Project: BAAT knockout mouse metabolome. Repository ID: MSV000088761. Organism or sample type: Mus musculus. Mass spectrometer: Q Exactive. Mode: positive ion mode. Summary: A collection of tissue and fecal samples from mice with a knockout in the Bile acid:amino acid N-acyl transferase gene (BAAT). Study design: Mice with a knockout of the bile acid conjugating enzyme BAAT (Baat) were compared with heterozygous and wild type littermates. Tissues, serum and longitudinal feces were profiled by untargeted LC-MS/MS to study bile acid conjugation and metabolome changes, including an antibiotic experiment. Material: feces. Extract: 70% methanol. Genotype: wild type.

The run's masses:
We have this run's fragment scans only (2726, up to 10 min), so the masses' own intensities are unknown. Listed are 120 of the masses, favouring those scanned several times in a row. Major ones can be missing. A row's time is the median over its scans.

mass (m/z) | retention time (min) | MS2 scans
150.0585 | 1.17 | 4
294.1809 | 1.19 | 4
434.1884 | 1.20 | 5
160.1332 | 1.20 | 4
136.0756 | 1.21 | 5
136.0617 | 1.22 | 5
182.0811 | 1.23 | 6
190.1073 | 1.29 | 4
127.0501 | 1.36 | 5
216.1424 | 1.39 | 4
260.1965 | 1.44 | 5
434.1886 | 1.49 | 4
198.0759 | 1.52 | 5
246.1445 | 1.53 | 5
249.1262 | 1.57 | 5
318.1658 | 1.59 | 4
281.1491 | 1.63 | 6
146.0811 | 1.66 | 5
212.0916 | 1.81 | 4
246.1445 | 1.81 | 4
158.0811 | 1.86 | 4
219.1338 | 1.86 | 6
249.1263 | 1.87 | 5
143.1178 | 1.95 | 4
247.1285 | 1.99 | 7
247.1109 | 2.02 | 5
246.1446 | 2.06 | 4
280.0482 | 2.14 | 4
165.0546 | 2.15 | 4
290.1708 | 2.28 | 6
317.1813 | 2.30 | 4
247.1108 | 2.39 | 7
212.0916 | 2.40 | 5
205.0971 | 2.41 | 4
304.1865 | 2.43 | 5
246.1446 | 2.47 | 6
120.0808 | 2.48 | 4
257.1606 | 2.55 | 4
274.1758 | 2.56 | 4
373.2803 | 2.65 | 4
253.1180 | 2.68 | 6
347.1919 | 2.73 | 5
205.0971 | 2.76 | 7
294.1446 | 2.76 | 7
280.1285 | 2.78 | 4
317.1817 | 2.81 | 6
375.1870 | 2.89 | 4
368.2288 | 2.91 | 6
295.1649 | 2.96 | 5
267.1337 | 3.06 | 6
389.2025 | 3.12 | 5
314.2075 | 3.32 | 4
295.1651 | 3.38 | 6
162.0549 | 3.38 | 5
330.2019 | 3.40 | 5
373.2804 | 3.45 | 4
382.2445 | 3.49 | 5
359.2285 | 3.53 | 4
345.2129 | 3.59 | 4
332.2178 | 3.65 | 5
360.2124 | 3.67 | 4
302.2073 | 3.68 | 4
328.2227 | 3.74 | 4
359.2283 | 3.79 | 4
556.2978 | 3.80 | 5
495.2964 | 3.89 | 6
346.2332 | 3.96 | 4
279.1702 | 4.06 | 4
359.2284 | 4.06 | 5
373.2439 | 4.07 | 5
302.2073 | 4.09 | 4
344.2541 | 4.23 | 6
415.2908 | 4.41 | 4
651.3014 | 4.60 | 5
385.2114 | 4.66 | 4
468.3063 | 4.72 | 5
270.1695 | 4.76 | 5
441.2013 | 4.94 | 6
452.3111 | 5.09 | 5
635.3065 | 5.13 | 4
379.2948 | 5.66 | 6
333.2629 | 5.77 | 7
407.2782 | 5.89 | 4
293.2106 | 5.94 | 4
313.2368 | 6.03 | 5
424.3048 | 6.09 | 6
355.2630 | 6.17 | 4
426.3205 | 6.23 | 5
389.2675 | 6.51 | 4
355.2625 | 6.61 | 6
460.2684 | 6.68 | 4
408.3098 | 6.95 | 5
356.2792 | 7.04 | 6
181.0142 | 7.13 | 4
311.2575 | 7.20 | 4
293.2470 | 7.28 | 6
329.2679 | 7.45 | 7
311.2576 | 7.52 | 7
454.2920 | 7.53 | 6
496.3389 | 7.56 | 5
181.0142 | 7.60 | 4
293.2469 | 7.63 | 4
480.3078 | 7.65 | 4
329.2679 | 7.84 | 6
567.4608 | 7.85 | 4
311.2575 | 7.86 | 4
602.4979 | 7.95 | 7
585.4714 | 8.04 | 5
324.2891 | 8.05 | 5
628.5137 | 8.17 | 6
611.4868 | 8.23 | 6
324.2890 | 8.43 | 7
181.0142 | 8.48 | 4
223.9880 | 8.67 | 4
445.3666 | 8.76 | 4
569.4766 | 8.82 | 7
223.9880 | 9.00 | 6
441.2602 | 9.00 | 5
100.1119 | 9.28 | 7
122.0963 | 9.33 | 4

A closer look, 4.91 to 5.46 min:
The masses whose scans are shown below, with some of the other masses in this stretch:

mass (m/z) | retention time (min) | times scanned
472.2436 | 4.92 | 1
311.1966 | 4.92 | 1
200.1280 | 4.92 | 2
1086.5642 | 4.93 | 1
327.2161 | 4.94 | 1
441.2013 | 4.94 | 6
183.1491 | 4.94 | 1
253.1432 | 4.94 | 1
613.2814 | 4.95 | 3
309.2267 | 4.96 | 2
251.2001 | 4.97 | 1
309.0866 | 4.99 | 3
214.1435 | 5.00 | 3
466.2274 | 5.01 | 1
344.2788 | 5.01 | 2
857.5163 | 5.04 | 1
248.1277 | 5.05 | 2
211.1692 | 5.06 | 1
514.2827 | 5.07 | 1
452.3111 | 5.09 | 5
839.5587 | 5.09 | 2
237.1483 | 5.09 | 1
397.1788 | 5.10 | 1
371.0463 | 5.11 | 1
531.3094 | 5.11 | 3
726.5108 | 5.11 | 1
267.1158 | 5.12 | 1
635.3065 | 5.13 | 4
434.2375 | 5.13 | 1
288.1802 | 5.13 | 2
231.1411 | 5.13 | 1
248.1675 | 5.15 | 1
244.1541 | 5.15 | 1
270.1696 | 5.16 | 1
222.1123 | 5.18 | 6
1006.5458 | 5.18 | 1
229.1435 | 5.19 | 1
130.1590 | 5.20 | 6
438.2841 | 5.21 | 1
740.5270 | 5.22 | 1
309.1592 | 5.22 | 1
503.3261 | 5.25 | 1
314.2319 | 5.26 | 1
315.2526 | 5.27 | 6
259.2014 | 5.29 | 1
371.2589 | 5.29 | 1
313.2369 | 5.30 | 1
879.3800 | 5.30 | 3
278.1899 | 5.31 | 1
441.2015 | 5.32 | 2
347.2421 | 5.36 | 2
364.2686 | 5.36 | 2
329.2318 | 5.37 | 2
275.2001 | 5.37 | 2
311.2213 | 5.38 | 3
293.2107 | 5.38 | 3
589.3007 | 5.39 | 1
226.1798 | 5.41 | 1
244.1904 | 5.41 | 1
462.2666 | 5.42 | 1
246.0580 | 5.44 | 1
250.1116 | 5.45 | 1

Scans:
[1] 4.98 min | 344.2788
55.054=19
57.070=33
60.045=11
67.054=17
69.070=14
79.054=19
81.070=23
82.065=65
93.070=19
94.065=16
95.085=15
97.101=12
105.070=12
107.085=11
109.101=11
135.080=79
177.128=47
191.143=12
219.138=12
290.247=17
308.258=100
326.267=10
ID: Peaks explained: 308.258 C19H34NO2+, 177.128 C12H17O+, 135.080 C9H11O+, 82.065 C5H8N+. Ion formula C19H38NO4+; adduct and structure open. Estimated probability 1.00.

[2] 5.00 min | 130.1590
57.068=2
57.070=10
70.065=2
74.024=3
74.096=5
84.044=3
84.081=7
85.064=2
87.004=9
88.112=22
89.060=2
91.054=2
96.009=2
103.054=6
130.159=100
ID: Fragments: 88.112 C5H14N+, 57.070 C4H9+. Ion formula C8H20N+; adduct and structure open. Estimated probability 1.00.

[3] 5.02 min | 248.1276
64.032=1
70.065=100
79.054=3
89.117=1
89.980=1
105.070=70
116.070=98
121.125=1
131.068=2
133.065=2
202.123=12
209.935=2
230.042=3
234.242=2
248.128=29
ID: Peaks explained: 116.070 C5H10NO2+, 70.065 C4H8N+. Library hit: O=C(O)C1CCCN1C(=O)CCc1ccccc1; C14H17NO3; [M+H]+.

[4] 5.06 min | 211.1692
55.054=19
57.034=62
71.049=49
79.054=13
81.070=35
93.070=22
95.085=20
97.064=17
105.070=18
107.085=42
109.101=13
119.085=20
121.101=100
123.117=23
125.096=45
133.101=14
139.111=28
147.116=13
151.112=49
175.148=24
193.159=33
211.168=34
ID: C13H23O2+; most likely C13H22O2 as [M+H]+. No structure assigned. Estimated probability 0.87.

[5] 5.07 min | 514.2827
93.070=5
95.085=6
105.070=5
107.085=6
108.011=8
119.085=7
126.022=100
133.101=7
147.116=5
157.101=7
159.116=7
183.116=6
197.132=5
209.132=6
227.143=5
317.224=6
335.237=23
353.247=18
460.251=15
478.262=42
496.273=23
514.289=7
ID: Ion formula C26H44NO7S+; adduct and structure open. Estimated probability 1.00. Class: Steroids and steroid derivatives.

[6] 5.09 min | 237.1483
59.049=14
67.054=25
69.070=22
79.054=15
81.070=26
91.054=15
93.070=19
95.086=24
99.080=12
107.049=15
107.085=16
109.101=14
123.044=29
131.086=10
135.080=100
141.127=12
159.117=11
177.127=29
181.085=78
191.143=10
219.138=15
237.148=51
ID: Fragments: 181.085 C10H13O3+, 135.080 C9H11O+. Ion formula C14H21O3+; adduct and structure open. Estimated probability 0.99.

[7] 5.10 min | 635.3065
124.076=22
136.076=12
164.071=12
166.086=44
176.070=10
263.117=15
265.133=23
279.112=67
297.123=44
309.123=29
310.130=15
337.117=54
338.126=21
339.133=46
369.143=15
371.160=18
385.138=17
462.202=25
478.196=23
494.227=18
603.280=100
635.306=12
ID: Fragment formulas: 603.280 C33H39N4O7+, 339.133 C19H19N2O4+, 337.117 C19H17N2O4+, 297.123 C17H17N2O3+, 279.112 C17H15N2O2+, 166.086 C9H12NO2+. C34H43N4O8+; most likely C34H42N4O8 as [M+H]+. No structure assigned. Estimated probability 0.95.
Possible structures for C34H42N4O8 [M+H]+ (probability):
- CCC1=C(C)C(=O)NC1Cc1[nH]c2c(c1C)C(=O)C(C(=O)OC)C2c1[nH]c(CC2NC(=O)C(CCO)=C2C)c(C)c1CCC(=O)O (in silico) (0.07)
- C=CC1=C(C)C(Cc2[nH]c(C3c4[nH]c(CC5NC(=O)C(C)C5CCO)c(C)c4C(=O)C3C(=O)OC)c(CCC(=O)O)c2C)NC1=O (in silico) (0.03)
- none of these (0.90)

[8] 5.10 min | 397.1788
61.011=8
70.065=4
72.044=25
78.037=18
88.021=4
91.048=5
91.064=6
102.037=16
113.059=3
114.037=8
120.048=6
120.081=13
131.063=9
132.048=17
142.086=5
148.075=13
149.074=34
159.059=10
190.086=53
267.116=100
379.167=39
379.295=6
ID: Peaks explained: 379.167 C19H27N2O4S+, 267.116 C13H19N2O2S+, 190.086 C11H12NO2+, 149.074 C5H13N2OS+, 78.037 C2H8NS+, 72.044 C3H6NO+. C19H29N2O5S+; most likely C19H28N2O5S as [M+H]+. No structure assigned. Estimated probability 1.00.
Possible structures for C19H28N2O5S [M+H]+ (probability):
- CC(C)(CO)C(O)C(=O)NCCC(=O)NCCSC(=O)Cc1ccccc1 (in silico) (0.24)
- none of these (0.76)

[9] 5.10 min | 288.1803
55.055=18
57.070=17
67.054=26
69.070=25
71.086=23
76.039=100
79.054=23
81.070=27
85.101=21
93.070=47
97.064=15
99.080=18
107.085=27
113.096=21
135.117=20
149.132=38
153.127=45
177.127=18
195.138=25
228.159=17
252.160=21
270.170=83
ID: Fragment formulas: 270.170 C14H24NO4+, 153.127 C10H17O+, 93.070 C7H9+, 76.039 C2H6NO2+. C14H26NO5+; most likely C14H25NO5 as [M+H]+. No structure assigned. Estimated probability 0.81. Class: Carboxylic acids and derivatives.

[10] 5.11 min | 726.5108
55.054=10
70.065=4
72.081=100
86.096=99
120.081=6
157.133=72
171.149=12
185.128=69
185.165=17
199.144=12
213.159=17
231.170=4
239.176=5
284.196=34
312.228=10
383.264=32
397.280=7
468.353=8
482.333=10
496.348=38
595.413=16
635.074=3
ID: Assigned product ions: 496.348 C25H46N5O5+, 284.196 C14H26N3O3+, 185.128 C9H17N2O2+, 157.133 C8H17N2O+, 86.096 C5H12N+, 72.081 C4H10N+. C36H68N7O8+; most likely C36H67N7O8 as [M+H]+. No structure assigned. Estimated probability 0.98.

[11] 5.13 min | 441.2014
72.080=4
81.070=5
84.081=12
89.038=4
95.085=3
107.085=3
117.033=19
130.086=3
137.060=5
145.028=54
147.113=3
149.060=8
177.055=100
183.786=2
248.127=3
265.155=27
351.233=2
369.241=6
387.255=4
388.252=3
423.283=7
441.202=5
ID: Assigned product ions: 177.055 C10H9O3+, 145.028 C9H5O2+. [M+H]+ of C24H28N2O6. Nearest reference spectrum Diferuloyl putrescine, COc1cc(C=CC(=O)NCCCCNC(=O)C=Cc2ccc(O)c(OC)c2)ccc1O; the fit is partial, so an isomer is as likely.

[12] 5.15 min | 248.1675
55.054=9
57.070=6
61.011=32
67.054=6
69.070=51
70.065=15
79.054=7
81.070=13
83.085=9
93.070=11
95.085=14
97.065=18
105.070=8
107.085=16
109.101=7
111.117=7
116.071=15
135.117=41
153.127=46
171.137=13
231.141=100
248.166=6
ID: Assigned ions: 231.141 C12H23O2S+, 153.127 C10H17O+, 135.117 C10H15+, 69.070 C5H9+. Ion formula C12H26NO2S+; adduct and structure open. Estimated probability 0.98.

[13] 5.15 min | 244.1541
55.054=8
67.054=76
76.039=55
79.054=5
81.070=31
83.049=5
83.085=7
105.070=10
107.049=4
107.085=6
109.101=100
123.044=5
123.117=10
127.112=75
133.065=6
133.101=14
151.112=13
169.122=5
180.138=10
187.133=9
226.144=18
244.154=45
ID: Fragments: 109.101 C8H13+, 67.054 C5H7+. Ion formula C12H22NO4+; adduct and structure open. Estimated probability 1.00.

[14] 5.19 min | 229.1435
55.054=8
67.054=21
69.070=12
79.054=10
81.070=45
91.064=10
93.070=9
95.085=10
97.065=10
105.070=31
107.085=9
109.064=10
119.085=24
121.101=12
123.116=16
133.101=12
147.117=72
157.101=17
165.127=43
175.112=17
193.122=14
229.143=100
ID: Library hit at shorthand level: FA 12:2;O2 | C12H20O4 | [M+H]+. The places of the oxygens and of any double bond are not determined.

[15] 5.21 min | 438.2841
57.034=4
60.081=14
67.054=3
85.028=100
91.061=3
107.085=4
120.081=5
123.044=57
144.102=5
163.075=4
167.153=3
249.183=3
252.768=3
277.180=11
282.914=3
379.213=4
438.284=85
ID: Assigned product ions: 123.044 C7H7O2+, 85.028 C4H5O2+, 60.081 C3H10N+. acylcarnitine; CAR 17:4;O2; C24H39NO6; [M+H]+.

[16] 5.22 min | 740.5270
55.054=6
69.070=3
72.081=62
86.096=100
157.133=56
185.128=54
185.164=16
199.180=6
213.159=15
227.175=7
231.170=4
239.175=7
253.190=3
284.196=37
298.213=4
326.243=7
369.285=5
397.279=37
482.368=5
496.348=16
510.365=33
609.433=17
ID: Fragment formulas: 157.133 C8H17N2O+, 86.096 C5H12N+, 72.081 C4H10N+. C37H70N7O8+; most likely C37H69N7O8 as [M+H]+. No structure assigned. Estimated probability 0.98.

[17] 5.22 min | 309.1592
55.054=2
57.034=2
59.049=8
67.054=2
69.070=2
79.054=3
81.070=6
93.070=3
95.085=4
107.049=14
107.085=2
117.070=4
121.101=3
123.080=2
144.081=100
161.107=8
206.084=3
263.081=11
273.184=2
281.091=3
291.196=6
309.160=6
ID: Assigned product ions: 161.107 C10H13N2+, 144.081 C10H10N+, 107.049 C7H7O+, 95.085 C7H11+, 81.070 C6H9+, 59.049 C3H7O+. C19H21N2O2+; most likely C19H20N2O2 as [M+H]+. No structure assigned. Estimated probability 0.96.
Possible structures for C19H20N2O2 [M+H]+ (probability):
- 3-(4-hydroxyphenyl)-N-[2-(1H-indol-3-yl)ethyl]propanamide, O=C(CCc1ccc(O)cc1)NCCc1c[nH]c2ccccc12 (in silico) (0.17)
- none of these (0.83)

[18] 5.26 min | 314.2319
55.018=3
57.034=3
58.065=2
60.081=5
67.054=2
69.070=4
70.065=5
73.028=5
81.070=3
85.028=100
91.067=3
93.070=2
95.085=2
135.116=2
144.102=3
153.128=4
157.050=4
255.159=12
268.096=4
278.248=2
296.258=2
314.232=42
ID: Fragment formulas: 255.159 C14H23O4+, 85.028 C4H5O2+, 73.028 C3H5O2+, 70.065 C4H8N+, 69.070 C5H9+, 60.081 C3H10N+. Fragments are those of a acylcarnitine. Mass fits CAR 10:1, C17H31NO4, as [M+H]+. The chain is known only by its carbons and double bonds.

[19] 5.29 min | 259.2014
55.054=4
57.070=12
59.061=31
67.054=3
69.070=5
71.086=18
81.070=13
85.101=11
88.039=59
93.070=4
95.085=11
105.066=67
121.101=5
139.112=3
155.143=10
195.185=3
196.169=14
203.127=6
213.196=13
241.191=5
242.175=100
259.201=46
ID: Peaks explained: 242.175 C13H24NO3+, 105.066 C3H9N2O2+. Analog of Asn-C10:0 (CCCCCCCCCC(=O)NC(CC(N)=O)C(=O)O); mass difference -27.9949, -CO. That gives C13H26N2O3 ([M+H]+). The link is tentative.

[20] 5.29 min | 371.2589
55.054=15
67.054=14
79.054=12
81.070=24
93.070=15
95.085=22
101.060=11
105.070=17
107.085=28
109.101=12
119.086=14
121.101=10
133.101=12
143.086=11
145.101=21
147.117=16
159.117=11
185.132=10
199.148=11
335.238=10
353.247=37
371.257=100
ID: Fragment formulas: 353.247 C24H33O2+, 107.085 C8H11+. C24H35O3+; most likely C24H38O5 as [M+H-2H2O]+. No structure assigned. Estimated probability 0.86. Class: Steroids and steroid derivatives.
Possible structures for C24H38O5 [M+H-2H2O]+ (probability):
- CC(CCC(=O)O)C1CCC2C3=C(CC(O)C21C)C1(C)CCC(O)CC1CC3O (0.10)
- none of these (0.90)

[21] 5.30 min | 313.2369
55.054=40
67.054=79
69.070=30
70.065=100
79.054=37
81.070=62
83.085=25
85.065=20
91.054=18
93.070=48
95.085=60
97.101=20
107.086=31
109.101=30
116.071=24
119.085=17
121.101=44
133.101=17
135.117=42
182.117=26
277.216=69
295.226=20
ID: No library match. Formula: undetermined. Mass differences fit H2O to 295.226, 2 H2O to 277.216. Low-mass fragments fit 95.085 C7H11+, 93.070 C7H9+, 81.070 C6H9+, 70.065 C4H8N+, 67.054 C5H7+.

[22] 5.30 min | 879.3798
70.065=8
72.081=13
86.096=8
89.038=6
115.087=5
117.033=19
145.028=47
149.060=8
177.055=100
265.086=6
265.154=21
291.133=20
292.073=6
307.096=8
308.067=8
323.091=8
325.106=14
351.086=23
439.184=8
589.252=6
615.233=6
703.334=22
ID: Assigned ions: 291.133 C15H19N2O4+, 265.154 C14H21N2O3+, 177.055 C10H9O3+, 145.028 C9H5O2+. C48H55N4O12+; most likely C48H54N4O12 as [M+H]+. No structure assigned. Estimated probability 0.94.
Possible structures for C48H54N4O12 [M+H]+ (probability):
- COc1cc(C=CC(=O)NCCCCNC(=O)C=Cc2cc(OC)c3c(c2)C(C(=O)NCCCCNC(=O)C=Cc2ccc(O)c(OC)c2)C(c2ccc(O)c(OC)c2)O3)ccc1O (in silico) (0.14)
- none of these (0.86)

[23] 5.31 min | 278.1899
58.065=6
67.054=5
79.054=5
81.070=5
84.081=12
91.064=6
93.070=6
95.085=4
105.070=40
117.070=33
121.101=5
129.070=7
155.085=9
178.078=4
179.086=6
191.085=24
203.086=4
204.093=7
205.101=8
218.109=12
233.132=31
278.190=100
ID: Tentative: Amitriptyline (C20H23N, [M+H]+), C1Cc2ccccc2C(=CCCN(C)C)c2ccccc21, or a close isomer.

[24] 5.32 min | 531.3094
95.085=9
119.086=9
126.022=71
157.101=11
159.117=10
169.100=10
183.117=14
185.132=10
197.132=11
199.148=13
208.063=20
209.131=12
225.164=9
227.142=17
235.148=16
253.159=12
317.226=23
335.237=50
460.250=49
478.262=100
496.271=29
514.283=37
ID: Fragments: 514.283 C26H44NO7S+, 496.271 C26H42NO6S+, 478.262 C26H40NO5S+, 460.250 C26H38NO4S+, 227.142 C16H19O+, 126.022 C2H8NO3S+. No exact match. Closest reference: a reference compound, CC(CCC(=O)O)C1CCC2C3C(O)CC4CC(NCCS(=O)(=O)O)CCC4(C)C3CC(O)C12C ([M+NH4]+ 533.3255), shifted by -2.0157 (-H2). That gives C26H43NO7S ([M+NH4]+). The scaffold is a hypothesis.

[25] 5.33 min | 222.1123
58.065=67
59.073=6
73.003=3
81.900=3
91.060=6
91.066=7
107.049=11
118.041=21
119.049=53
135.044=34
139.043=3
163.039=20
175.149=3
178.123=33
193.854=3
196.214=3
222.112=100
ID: Peaks explained: 178.123 C11H16NO+, 135.044 C8H7O2+, 119.049 C8H7O+, 58.065 C3H8N+. Ion formula C12H16NO3+; adduct and structure open. Estimated probability 1.00.

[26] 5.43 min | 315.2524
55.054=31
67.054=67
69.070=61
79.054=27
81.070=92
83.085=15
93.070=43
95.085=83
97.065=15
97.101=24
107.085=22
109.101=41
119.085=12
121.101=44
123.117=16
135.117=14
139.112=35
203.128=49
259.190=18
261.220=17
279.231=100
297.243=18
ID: Assigned ions: 279.231 C18H31O2+, 81.070 C6H9+. Tentatively the lipid FA 18:1;O2 (C18H34O4, [M+H]+). Estimated probability 0.55.

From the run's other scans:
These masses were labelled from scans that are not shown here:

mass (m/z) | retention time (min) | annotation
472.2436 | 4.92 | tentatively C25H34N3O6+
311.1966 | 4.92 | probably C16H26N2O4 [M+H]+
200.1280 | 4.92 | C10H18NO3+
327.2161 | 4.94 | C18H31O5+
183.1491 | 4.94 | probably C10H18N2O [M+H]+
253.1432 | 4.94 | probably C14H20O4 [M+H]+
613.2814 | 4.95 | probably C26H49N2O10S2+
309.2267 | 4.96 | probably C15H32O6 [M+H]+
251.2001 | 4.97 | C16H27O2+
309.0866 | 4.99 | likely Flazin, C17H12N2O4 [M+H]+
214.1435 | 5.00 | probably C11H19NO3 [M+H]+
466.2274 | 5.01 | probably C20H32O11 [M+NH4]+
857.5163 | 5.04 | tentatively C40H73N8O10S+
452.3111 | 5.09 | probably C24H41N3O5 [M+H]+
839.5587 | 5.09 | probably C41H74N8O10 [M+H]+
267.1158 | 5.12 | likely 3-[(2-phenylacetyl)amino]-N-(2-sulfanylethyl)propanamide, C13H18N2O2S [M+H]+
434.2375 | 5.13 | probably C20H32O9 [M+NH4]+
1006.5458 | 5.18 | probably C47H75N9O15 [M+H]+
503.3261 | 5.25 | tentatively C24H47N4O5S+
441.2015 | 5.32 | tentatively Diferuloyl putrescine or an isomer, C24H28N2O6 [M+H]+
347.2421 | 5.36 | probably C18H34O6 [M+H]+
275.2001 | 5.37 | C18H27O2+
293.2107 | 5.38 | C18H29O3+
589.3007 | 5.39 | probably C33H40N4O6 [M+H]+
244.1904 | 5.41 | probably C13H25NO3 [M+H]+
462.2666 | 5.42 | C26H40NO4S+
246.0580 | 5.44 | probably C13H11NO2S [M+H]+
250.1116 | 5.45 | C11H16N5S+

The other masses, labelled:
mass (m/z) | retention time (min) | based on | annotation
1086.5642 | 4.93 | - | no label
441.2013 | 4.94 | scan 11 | tentatively Diferuloyl putrescine or an isomer, C24H28N2O6 [M+H]+
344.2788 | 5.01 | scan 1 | C19H38NO4+
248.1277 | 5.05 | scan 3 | putatively O=C(O)C1CCCN1C(=O)CCc1ccccc1, C14H17NO3 [M+H]+
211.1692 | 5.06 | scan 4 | probably C13H22O2 [M+H]+
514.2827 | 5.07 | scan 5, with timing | probably [M+H]+ of the molecule that gives 531.3094 (C26H43NO7S)
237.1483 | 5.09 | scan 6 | C14H21O3+
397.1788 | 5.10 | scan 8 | probably C19H28N2O5S [M+H]+
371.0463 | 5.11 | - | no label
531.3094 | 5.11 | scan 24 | probably C26H43NO7S [M+NH4]+
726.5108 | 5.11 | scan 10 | probably C36H67N7O8 [M+H]+
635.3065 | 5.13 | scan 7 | probably C34H42N4O8 [M+H]+
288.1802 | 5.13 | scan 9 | probably C14H25NO5 [M+H]+
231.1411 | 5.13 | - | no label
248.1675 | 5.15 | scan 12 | C12H26NO2S+
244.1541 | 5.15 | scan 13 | C12H22NO4+
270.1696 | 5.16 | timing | probably [M+H-H2O]+ of the molecule that gives 288.1802 (C14H25NO5)
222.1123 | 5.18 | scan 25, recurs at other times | C12H16NO3+ (perhaps background, or a peak's tail)
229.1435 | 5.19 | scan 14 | putatively FA 12:2;O2, C12H20O4 [M+H]+
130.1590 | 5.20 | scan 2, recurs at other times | C8H20N+ (perhaps background, or a peak's tail)
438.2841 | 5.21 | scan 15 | CAR 17:4;O2, C24H39NO6 [M+H]+
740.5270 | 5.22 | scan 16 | probably C37H69N7O8 [M+H]+
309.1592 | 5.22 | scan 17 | probably C19H20N2O2 [M+H]+
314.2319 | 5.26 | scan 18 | CAR 10:1, C17H31NO4 [M+H]+
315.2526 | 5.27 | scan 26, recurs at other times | tentatively FA 18:1;O2, C18H34O4 [M+H]+ (perhaps background, or a peak's tail)
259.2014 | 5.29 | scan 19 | probably C13H26N2O3 [M+H]+
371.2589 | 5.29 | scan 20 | probably C24H38O5 [M+H-2H2O]+
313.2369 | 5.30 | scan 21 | no label
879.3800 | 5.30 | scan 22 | probably C48H54N4O12 [M+H]+
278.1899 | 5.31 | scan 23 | tentatively Amitriptyline or an isomer, C20H23N [M+H]+
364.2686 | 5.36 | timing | probably [M+NH4]+ of the molecule that gives 347.2421 (C18H34O6)
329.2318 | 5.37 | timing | probably [M+H-H2O]+ of the molecule that gives 347.2421 (C18H34O6)
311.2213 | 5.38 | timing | probably [M+H-2H2O]+ of the molecule that gives 347.2421 (C18H34O6)
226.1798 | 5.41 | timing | probably [M+H-H2O]+ of the molecule that gives 244.1904 (C13H25NO3)

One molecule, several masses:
- At 5.11 min, 2 masses probably come from one molecule, C26H43NO7S: 531.3094 [M+NH4]+ and 514.2827 [M+H]+.
- At 5.13 min, 2 masses probably come from one molecule, C14H25NO5: 288.1802 [M+H]+ and 270.1696 [M+H-H2O]+.
- At 5.36 min, 4 masses probably come from one molecule, C18H34O6: 347.2421 [M+H]+, 364.2686 [M+NH4]+, 329.2318 [M+H-H2O]+ and 311.2213 [M+H-2H2O]+.
- At 5.41 min, 2 masses probably come from one molecule, C13H25NO3: 244.1904 [M+H]+ and 226.1798 [M+H-H2O]+.